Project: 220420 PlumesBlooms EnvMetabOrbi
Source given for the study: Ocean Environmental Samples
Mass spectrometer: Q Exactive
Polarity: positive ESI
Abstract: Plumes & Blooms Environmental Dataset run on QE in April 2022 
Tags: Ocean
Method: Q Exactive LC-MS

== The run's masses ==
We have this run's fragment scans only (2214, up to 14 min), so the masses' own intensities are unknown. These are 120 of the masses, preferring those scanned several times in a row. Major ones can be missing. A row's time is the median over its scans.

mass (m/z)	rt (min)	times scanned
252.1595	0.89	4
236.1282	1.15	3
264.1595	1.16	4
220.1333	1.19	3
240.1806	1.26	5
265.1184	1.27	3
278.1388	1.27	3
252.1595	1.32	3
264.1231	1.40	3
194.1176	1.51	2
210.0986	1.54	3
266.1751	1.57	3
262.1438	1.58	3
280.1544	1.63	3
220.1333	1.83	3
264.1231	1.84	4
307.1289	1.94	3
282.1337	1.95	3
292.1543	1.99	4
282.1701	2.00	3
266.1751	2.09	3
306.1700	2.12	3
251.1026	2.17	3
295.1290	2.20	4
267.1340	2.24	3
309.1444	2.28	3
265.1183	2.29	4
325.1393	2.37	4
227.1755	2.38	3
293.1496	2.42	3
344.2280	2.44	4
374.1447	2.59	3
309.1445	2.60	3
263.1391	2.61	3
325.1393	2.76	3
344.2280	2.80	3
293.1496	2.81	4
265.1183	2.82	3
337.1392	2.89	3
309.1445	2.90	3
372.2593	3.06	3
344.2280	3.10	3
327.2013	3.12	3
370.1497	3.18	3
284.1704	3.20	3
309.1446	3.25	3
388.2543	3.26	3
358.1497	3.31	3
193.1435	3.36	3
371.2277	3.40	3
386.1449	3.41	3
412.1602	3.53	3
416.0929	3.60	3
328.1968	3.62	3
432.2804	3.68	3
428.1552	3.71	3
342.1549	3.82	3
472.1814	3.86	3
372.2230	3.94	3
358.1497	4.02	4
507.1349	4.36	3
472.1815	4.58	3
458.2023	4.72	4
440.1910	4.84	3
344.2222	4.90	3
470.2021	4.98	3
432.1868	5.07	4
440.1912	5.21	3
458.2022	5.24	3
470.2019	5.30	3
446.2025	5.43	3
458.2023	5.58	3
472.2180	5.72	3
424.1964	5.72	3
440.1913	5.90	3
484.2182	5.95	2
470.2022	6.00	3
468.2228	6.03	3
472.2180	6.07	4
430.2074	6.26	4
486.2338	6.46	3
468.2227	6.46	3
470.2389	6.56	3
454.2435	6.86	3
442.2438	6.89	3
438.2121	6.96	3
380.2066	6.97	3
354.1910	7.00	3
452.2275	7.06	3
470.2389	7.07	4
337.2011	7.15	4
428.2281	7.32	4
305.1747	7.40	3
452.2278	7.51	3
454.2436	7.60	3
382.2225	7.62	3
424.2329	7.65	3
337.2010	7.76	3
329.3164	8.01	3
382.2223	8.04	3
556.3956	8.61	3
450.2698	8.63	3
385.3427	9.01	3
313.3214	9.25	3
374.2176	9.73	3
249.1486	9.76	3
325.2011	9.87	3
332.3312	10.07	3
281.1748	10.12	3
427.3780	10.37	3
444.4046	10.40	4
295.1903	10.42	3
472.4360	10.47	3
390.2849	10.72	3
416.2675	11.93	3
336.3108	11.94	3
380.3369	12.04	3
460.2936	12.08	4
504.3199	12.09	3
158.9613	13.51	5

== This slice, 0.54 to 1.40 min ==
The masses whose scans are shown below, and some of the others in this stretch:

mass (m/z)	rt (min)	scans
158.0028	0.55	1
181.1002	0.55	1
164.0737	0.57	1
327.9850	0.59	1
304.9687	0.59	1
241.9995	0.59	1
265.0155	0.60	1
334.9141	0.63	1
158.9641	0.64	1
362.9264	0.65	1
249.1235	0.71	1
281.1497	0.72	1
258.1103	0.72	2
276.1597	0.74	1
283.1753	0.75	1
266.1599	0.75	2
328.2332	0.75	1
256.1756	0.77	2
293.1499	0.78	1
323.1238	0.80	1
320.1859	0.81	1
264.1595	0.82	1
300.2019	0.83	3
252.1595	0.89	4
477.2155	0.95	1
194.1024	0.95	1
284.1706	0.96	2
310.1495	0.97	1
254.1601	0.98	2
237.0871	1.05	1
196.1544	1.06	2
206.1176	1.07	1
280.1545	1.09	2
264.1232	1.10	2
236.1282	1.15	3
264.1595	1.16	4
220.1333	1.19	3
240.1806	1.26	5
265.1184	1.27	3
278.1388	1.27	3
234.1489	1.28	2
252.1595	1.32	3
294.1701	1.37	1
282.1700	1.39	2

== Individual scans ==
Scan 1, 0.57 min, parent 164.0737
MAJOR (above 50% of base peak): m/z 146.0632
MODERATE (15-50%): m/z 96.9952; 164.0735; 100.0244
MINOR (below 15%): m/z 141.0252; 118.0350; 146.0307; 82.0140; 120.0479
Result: Best ion formula, uncertain: C6H14NO2S+. Another ion of the same compound would help confirm this.
Peaks: m/z 146.0632 C6H12NOS+ (loss of H2O); m/z 164.0735 C6H14NO2S+ precursor

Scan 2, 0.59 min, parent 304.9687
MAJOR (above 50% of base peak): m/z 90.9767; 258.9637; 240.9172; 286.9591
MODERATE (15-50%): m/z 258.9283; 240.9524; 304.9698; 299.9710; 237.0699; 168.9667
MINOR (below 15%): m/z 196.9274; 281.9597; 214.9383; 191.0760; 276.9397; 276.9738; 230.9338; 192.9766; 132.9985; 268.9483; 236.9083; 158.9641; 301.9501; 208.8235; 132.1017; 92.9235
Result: Reads as inorganic or metal-containing ion.

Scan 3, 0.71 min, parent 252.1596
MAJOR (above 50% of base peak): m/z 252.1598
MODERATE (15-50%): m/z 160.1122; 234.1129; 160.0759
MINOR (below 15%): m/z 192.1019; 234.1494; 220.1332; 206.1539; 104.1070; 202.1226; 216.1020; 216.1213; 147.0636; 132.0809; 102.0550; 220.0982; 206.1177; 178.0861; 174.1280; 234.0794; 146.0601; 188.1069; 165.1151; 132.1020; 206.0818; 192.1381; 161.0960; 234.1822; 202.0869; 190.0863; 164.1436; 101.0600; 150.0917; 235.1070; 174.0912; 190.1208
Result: C14H22NO3+; most likely C14H21NO3 as [M+H]+. No structure assigned.
Peaks: m/z 102.0550 C4H8NO2+; m/z 104.1070 C5H14NO+; m/z 132.0809 C9H10N+; m/z 132.1020 C6H14NO2+; m/z 160.1122 C11H14N+ (loss of C3H8O3); m/z 161.0960 C11H13O+ (loss of C3H9NO2); m/z 174.1280 C12H16N+ (loss of C2H6O3); m/z 178.0861 C10H12NO2+ (loss of C4H10O); m/z 188.1069 C12H14NO+; m/z 192.1019 C11H14NO2+ (loss of C3H8O); m/z 192.1381 C12H18NO+ (loss of C2H4O2); m/z 202.1226 C13H16NO+; m/z 206.1177 C12H16NO2+ (loss of C2H6O); m/z 206.1539 C13H20NO+ (loss of CH2O2); m/z 220.1332 C13H18NO2+ (loss of CH4O); m/z 234.1494 C14H20NO2+ (loss of H2O); m/z 252.1598 C14H22NO3+ precursor

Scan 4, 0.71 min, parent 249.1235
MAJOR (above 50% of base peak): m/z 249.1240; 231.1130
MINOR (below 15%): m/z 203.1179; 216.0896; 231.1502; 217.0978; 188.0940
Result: Ion formula C13H17N2O3+; adduct and structure open.
Peaks: m/z 203.1179 C12H15N2O+ (loss of CH2O2); m/z 231.1130 C13H15N2O2+ (loss of H2O); m/z 249.1240 C13H17N2O3+ precursor

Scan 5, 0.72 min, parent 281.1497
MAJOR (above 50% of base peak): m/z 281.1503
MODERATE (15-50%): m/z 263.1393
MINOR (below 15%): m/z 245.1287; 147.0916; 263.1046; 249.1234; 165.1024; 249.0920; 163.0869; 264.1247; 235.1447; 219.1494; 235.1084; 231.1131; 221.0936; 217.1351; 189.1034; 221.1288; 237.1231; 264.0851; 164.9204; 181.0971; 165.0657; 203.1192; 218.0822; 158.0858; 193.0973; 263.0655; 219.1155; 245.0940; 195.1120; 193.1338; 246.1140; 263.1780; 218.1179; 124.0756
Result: Ion formula C14H21N2O4+; adduct and structure open.
Peaks: m/z 147.0916 C9H11N2+; m/z 163.0869 C9H11N2O+; m/z 165.0657 C8H9N2O2+; m/z 165.1024 C9H13N2O+; m/z 181.0971 C9H13N2O2+; m/z 218.0822 C12H12NO3+; m/z 219.1494 C13H19N2O+ (loss of CH2O3); m/z 221.1288 C12H17N2O2+ (loss of C2H4O2); m/z 231.1131 C13H15N2O2+; m/z 235.1084 C12H15N2O3+ (loss of C2H6O); m/z 235.1447 C13H19N2O2+ (loss of CH2O2); m/z 237.1231 C12H17N2O3+ (loss of C2H4O); m/z 245.1287 C14H17N2O2+ (loss of 2 H2O); m/z 249.1234 C13H17N2O3+ (loss of CH4O); m/z 263.1393 C14H19N2O3+ (loss of H2O); m/z 281.1503 C14H21N2O4+ precursor

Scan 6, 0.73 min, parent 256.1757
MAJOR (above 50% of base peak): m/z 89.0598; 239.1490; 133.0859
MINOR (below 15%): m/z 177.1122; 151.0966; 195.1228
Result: C10H22O6, seen as [M+NH4]+; assigned to pentaethylene glycol, OCCOCCOCCOCCOCCO. Class: Organooxygen compounds.
Peaks: m/z 89.0598 C4H9O2+; m/z 133.0859 C6H13O3+; m/z 151.0966 C6H15O4+; m/z 177.1122 C8H17O4+; m/z 195.1228 C8H19O5+ (loss of C2H7NO); m/z 239.1490 C10H23O6+ (loss of NH3)
Chance of each structure for C10H22O6 [M+NH4]+: pentaethylene glycol, OCCOCCOCCOCCOCCO 0.91; something else 0.09

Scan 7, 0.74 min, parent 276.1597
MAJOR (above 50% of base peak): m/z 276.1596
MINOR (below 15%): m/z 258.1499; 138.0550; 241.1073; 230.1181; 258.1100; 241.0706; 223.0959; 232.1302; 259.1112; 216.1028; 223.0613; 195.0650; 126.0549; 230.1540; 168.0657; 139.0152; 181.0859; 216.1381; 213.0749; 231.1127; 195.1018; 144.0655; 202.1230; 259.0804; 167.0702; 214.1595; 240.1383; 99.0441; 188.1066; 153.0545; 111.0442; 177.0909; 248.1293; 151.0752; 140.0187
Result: Ion formula C16H22NO3+; adduct and structure open.
Peaks: m/z 99.0441 C5H7O2+; m/z 111.0442 C6H7O2+; m/z 126.0549 C6H8NO2+; m/z 138.0550 C7H8NO2+; m/z 144.0655 C6H10NO3+; m/z 151.0752 C9H11O2+; m/z 153.0545 C8H9O3+; m/z 167.0702 C9H11O3+; m/z 168.0657 C8H10NO3+; m/z 177.0909 C11H13O2+ (loss of C5H9NO); m/z 181.0859 C10H13O3+ (loss of C6H9N); m/z 188.1066 C12H14NO+ (loss of C4H8O2); m/z 195.1018 C11H15O3+ (loss of C5H7N); m/z 202.1230 C13H16NO+ (loss of C3H6O2); m/z 214.1595 C15H20N+ (loss of CH2O3); m/z 216.1028 C13H14NO2+ (loss of C3H8O); m/z 216.1381 C14H18NO+ (loss of C2H4O2); m/z 230.1181 C14H16NO2+ (loss of C2H6O); m/z 230.1540 C15H20NO+ (loss of CH2O2); m/z 240.1383 C16H18NO+ (loss of 2 H2O); m/z 258.1499 C16H20NO2+ (loss of H2O); m/z 276.1596 C16H22NO3+ precursor

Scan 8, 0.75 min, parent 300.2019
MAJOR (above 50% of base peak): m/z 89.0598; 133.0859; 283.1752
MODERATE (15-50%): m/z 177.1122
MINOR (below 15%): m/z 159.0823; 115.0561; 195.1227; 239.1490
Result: C12H26O7, seen as [M+NH4]+; assigned to Hexaethylene glycol, OCCOCCOCCOCCOCCOCCO.
Peaks: m/z 89.0598 C4H9O2+; m/z 133.0859 C6H13O3+; m/z 195.1227 C8H19O5+; m/z 283.1752 C12H27O7+ (loss of NH3)
Chance of each structure for C12H26O7 [M+NH4]+: Hexaethylene glycol, OCCOCCOCCOCCOCCOCCO 0.95; something else 0.05

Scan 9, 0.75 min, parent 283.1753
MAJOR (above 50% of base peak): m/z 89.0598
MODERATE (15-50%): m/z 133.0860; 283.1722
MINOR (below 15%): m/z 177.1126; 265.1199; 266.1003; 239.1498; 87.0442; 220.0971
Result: [M+H]+ of Hexaethylene glycol (C12H26O7); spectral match. O(CCOCCO)CCOCCOCCOCCO.
Peaks: m/z 87.0442 C4H7O2+; m/z 89.0598 C4H9O2+; m/z 133.0860 C6H13O3+; m/z 177.1126 C8H17O4+; m/z 239.1498 C10H23O6+ (loss of C2H4O); m/z 283.1722 C12H27O7+ precursor

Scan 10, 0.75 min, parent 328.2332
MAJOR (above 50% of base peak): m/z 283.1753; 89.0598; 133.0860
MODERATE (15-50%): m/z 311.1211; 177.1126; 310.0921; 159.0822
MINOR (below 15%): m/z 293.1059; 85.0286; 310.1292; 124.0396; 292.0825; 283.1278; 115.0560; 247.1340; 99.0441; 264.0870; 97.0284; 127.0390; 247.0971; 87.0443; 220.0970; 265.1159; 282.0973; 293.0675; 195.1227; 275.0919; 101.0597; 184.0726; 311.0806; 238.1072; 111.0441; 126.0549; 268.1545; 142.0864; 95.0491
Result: C14H34NO7+; most likely C14H30O7 as [M+NH4]+. No structure assigned. Class: Organooxygen compounds.
Peaks: m/z 85.0286 C4H5O2+; m/z 87.0443 C4H7O2+; m/z 89.0598 C4H9O2+; m/z 95.0491 C6H7O+; m/z 97.0284 C5H5O2+; m/z 99.0441 C5H7O2+; m/z 101.0597 C5H9O2+; m/z 111.0441 C6H7O2+; m/z 127.0390 C6H7O3+; m/z 133.0860 C6H13O3+; m/z 177.1126 C8H17O4+; m/z 195.1227 C8H19O5+; m/z 283.1753 C12H27O7+ (loss of C2H7N)

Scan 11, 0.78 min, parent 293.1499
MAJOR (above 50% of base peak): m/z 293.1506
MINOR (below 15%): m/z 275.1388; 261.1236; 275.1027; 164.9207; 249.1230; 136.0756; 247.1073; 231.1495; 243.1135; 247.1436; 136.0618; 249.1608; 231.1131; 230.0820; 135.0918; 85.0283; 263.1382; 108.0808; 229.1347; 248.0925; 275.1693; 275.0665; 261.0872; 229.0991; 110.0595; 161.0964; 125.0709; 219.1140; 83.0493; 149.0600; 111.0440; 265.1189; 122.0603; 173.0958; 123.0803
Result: Ion formula C15H21N2O4+; adduct and structure open.
Peaks: m/z 83.0493 C5H7O+; m/z 85.0283 C4H5O2+; m/z 108.0808 C7H10N+; m/z 110.0595 C6H8NO+; m/z 111.0440 C6H7O2+; m/z 122.0603 C7H8NO+; m/z 123.0803 C8H11O+; m/z 125.0709 C6H9N2O+; m/z 135.0918 C8H11N2+; m/z 136.0756 C8H10NO+; m/z 149.0600 C9H9O2+; m/z 161.0964 C11H13O+; m/z 173.0958 C12H13O+; m/z 230.0820 C13H12NO3+; m/z 231.1131 C13H15N2O2+ (loss of C2H6O2); m/z 231.1495 C14H19N2O+ (loss of CH2O3); m/z 243.1135 C14H15N2O2+; m/z 247.1073 C13H15N2O3+ (loss of C2H6O); m/z 247.1436 C14H19N2O2+ (loss of CH2O2); m/z 248.0925 C13H14NO4+ (loss of C2H7N); m/z 249.1230 C13H17N2O3+ (loss of C2H4O); m/z 249.1608 C14H21N2O2+ (loss of CO2); m/z 261.1236 C14H17N2O3+ (loss of CH4O); m/z 263.1382 C14H19N2O3+ (loss of CH2O); m/z 265.1189 C13H17N2O4+ (loss of C2H4); m/z 275.1388 C15H19N2O3+ (loss of H2O); m/z 293.1506 C15H21N2O4+ precursor

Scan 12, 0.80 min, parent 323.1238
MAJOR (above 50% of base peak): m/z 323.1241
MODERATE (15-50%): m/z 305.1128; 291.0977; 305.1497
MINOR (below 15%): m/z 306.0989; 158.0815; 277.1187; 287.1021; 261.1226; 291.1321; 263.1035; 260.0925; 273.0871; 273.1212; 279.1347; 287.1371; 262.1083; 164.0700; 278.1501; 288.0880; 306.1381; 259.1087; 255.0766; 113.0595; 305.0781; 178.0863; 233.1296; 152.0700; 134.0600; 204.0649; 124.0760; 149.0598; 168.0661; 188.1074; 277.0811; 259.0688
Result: Ion formula C15H19N2O6+; adduct and structure open.
Peaks: m/z 113.0595 C6H9O2+; m/z 124.0760 C7H10NO+; m/z 134.0600 C8H8NO+; m/z 149.0598 C9H9O2+; m/z 152.0700 C8H10NO2+; m/z 158.0815 C7H12NO3+; m/z 164.0700 C9H10NO2+; m/z 168.0661 C8H10NO3+; m/z 178.0863 C10H12NO2+; m/z 188.1074 C12H14NO+; m/z 204.0649 C11H10NO3+; m/z 233.1296 C13H17N2O2+ (loss of C2H2O4); m/z 255.0766 C14H11N2O3+; m/z 259.1087 C14H15N2O3+ (loss of CH2O2 + H2O); m/z 260.0925 C14H14NO4+ (loss of CH5NO2); m/z 261.1226 C14H17N2O3+ (loss of CH2O3); m/z 262.1083 C14H16NO4+ (loss of CH3NO2); m/z 263.1035 C13H15N2O4+ (loss of C2H4O2); m/z 273.0871 C14H13N2O4+; m/z 277.0811 C13H13N2O5+ (loss of C2H6O); m/z 277.1187 C14H17N2O4+ (loss of CH2O2); m/z 279.1347 C14H19N2O4+ (loss of CO2); m/z 287.1021 C15H15N2O4+ (loss of 2 H2O); m/z 291.0977 C14H15N2O5+ (loss of CH4O); m/z 305.1128 C15H17N2O5+ (loss of H2O); m/z 323.1241 C15H19N2O6+ precursor

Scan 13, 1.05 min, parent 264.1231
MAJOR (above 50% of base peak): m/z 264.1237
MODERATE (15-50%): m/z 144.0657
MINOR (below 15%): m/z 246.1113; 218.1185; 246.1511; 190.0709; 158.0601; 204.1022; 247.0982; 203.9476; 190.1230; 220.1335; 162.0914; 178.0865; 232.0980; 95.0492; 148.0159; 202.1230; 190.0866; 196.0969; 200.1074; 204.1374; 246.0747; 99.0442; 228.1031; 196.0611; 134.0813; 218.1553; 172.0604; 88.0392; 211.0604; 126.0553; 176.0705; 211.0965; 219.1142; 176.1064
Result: Ion formula C14H18NO4+; adduct and structure open.
Peaks: m/z 88.0392 C3H6NO2+; m/z 95.0492 C6H7O+; m/z 99.0442 C5H7O2+; m/z 126.0553 C6H8NO2+; m/z 134.0813 C5H12NO3+; m/z 144.0657 C6H10NO3+; m/z 158.0601 C10H8NO+; m/z 162.0914 C10H12NO+; m/z 172.0604 C7H10NO4+ (loss of C7H8); m/z 176.0705 C10H10NO2+ (loss of C4H8O2); m/z 176.1064 C11H14NO+ (loss of C3H4O3); m/z 178.0865 C10H12NO2+ (loss of C4H6O2); m/z 190.0866 C11H12NO2+ (loss of C3H6O2); m/z 190.1230 C12H16NO+ (loss of C2H2O3); m/z 196.0611 C9H10NO4+ (loss of C5H8); m/z 196.0969 C10H14NO3+ (loss of C4H4O); m/z 200.1074 C13H14NO+ (loss of CH2O2 + H2O); m/z 202.1230 C13H16NO+ (loss of CH2O3); m/z 204.1022 C12H14NO2+ (loss of C2H4O2); m/z 211.0965 C11H15O4+ (loss of C3H3N); m/z 218.1185 C13H16NO2+ (loss of CH2O2); m/z 220.1335 C13H18NO2+ (loss of CO2); m/z 264.1237 C14H18NO4+ precursor

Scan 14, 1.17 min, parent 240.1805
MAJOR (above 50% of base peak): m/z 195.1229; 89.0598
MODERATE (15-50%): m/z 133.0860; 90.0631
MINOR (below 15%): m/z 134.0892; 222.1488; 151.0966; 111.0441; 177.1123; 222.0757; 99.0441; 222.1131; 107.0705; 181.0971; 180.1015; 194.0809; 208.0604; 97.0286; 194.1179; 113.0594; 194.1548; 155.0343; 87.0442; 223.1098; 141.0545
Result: C10H26NO5+; most likely C10H22O5 as [M+NH4]+. No structure assigned.
Peaks: m/z 89.0598 C4H9O2+; m/z 99.0441 C5H7O2+; m/z 111.0441 C6H7O2+; m/z 151.0966 C6H15O4+ (loss of C4H11NO); m/z 177.1123 C8H17O4+; m/z 195.1229 C8H19O5+ (loss of C2H7N)
Chance of each structure for C10H22O5 [M+NH4]+: 3,6,9,12-Tetraoxatetradecan-1-ol, CCOCCOCCOCCOCCO 0.43; something else 0.57

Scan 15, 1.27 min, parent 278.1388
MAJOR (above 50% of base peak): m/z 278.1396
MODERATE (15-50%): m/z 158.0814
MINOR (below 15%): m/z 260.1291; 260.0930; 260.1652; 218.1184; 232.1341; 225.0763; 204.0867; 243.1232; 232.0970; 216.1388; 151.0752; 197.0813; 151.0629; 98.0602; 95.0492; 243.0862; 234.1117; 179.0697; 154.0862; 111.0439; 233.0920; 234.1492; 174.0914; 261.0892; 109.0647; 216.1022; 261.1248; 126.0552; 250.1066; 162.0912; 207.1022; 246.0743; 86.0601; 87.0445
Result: Ion formula C15H20NO4+; adduct and structure open.
Peaks: m/z 86.0601 C4H8NO+; m/z 87.0445 C4H7O2+; m/z 95.0492 C6H7O+; m/z 98.0602 C5H8NO+; m/z 109.0647 C7H9O+; m/z 111.0439 C6H7O2+; m/z 126.0552 C6H8NO2+; m/z 151.0752 C9H11O2+; m/z 154.0862 C8H12NO2+; m/z 158.0814 C7H12NO3+; m/z 162.0912 C10H12NO+; m/z 174.0914 C11H12NO+; m/z 179.0697 C10H11O3+ (loss of C5H9NO); m/z 197.0813 C10H13O4+ (loss of C5H7N); m/z 207.1022 C12H15O3+ (loss of C3H5NO); m/z 216.1022 C13H14NO2+ (loss of C2H6O2); m/z 216.1388 C14H18NO+ (loss of CH2O3); m/z 218.1184 C13H16NO2+ (loss of C2H4O2); m/z 232.0970 C13H14NO3+ (loss of C2H6O); m/z 232.1341 C14H18NO2+ (loss of CH2O2); m/z 234.1117 C13H16NO3+ (loss of C2H4O); m/z 234.1492 C14H20NO2+ (loss of CO2); m/z 250.1066 C13H16NO4+ (loss of C2H4); m/z 260.1291 C15H18NO3+ (loss of H2O); m/z 278.1396 C15H20NO4+ precursor

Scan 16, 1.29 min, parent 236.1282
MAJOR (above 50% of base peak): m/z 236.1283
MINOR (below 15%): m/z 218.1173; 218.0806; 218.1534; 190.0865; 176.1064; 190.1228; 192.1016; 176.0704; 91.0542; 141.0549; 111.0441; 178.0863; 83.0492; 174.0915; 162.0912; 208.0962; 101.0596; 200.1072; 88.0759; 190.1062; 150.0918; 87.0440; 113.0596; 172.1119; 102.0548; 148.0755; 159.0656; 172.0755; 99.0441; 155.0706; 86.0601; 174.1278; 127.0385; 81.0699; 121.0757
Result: Ion formula C13H18NO3+; adduct and structure open.
Peaks: m/z 81.0699 C6H9+; m/z 83.0492 C5H7O+; m/z 86.0601 C4H8NO+; m/z 87.0440 C4H7O2+; m/z 88.0759 C4H10NO+; m/z 91.0542 C7H7+; m/z 99.0441 C5H7O2+; m/z 101.0596 C5H9O2+; m/z 102.0548 C4H8NO2+; m/z 111.0441 C6H7O2+; m/z 113.0596 C6H9O2+; m/z 127.0385 C6H7O3+; m/z 141.0549 C7H9O3+ (loss of C6H9N); m/z 148.0755 C9H10NO+ (loss of C4H8O2); m/z 150.0918 C9H12NO+ (loss of C4H6O2); m/z 155.0706 C8H11O3+ (loss of C5H7N); m/z 162.0912 C10H12NO+ (loss of C3H6O2); m/z 172.0755 C11H10NO+; m/z 172.1119 C12H14N+ (loss of CH2O2 + H2O); m/z 174.0915 C11H12NO+ (loss of C2H6O2); m/z 174.1278 C12H16N+ (loss of CH2O3); m/z 176.0704 C10H10NO2+ (loss of C3H8O); m/z 176.1064 C11H14NO+ (loss of C2H4O2); m/z 178.0863 C10H12NO2+ (loss of C3H6O); m/z 190.0865 C11H12NO2+ (loss of C2H6O); m/z 190.1228 C12H16NO+ (loss of CH2O2); m/z 192.1016 C11H14NO2+ (loss of C2H4O); m/z 200.1072 C13H14NO+ (loss of 2 H2O); m/z 208.0962 C11H14NO3+ (loss of C2H4); m/z 218.1173 C13H16NO2+ (loss of H2O); m/z 236.1283 C13H18NO3+ precursor

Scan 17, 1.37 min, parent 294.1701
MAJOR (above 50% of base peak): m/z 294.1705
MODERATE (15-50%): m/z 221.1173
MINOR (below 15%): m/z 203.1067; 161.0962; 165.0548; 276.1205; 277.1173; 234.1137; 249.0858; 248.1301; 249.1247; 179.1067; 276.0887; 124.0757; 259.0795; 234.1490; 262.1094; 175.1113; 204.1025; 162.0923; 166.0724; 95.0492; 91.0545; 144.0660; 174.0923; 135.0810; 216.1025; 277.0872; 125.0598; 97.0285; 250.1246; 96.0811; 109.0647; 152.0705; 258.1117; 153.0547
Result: Ion formula C16H24NO4+; adduct and structure open.
Peaks: m/z 91.0545 C7H7+; m/z 95.0492 C6H7O+; m/z 96.0811 C6H10N+; m/z 97.0285 C5H5O2+; m/z 109.0647 C7H9O+; m/z 124.0757 C7H10NO+; m/z 125.0598 C7H9O2+; m/z 135.0810 C9H11O+; m/z 144.0660 C6H10NO3+; m/z 152.0705 C8H10NO2+; m/z 161.0962 C11H13O+; m/z 162.0923 C10H12NO+; m/z 165.0548 C9H9O3+; m/z 174.0923 C11H12NO+; m/z 175.1113 C12H15O+; m/z 179.1067 C11H15O2+; m/z 203.1067 C13H15O2+ (loss of C3H9NO2); m/z 204.1025 C12H14NO2+ (loss of C4H10O2); m/z 216.1025 C13H14NO2+; m/z 221.1173 C13H17O3+ (loss of C3H7NO); m/z 234.1490 C14H20NO2+ (loss of C2H4O2); m/z 294.1705 C16H24NO4+ precursor

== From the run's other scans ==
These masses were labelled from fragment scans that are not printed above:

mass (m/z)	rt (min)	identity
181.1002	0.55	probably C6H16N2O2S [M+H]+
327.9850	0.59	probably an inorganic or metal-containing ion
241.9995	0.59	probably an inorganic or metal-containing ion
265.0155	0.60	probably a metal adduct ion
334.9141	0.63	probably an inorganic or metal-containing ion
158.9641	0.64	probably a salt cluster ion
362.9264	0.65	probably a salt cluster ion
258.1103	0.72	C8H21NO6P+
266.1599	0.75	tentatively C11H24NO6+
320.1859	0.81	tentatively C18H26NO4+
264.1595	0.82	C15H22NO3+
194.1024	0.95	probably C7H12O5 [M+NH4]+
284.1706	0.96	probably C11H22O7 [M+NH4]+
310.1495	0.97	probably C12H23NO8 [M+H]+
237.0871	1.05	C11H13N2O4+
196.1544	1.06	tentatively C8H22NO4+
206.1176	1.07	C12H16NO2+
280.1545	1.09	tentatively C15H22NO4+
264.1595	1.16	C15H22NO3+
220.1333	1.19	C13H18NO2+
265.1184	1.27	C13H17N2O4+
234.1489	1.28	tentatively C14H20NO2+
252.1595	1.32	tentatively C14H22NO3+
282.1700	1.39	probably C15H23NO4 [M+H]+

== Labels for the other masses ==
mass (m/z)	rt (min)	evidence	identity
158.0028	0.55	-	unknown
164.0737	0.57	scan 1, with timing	probably [M+H-NH3]+ of the molecule that gives 181.1002 (C6H16N2O2S)
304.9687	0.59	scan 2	probably an inorganic or metal-containing ion
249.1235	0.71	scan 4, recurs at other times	C13H17N2O3+ (perhaps background, or a peak's tail)
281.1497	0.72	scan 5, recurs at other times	C14H21N2O4+ (perhaps background, or a peak's tail)
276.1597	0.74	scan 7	C16H22NO3+
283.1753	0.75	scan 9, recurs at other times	putatively Hexaethylene glycol, C12H26O7 [M+H]+, usually a lab contaminant (perhaps background, or a peak's tail)
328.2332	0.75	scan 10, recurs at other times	probably C14H30O7 [M+NH4]+ (perhaps background, or a peak's tail)
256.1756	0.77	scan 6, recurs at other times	pentaethylene glycol, C10H22O6 [M+NH4]+, usually a lab contaminant (perhaps background, or a peak's tail)
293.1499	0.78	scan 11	C15H21N2O4+
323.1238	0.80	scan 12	C15H19N2O6+
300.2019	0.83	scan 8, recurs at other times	Hexaethylene glycol, C12H26O7 [M+NH4]+, usually a lab contaminant (perhaps background, or a peak's tail)
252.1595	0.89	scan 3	probably C14H21NO3 [M+H]+
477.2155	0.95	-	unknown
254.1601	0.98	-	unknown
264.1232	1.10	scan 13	C14H18NO4+
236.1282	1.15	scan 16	C13H18NO3+
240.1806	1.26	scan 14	probably C10H22O5 [M+NH4]+
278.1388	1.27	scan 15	C15H20NO4+
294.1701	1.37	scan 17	C16H24NO4+

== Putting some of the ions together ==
- At 0.55 min, 2 masses probably come from one molecule, C6H16N2O2S: 181.1002 [M+H]+ and 164.0737 [M+H-NH3]+.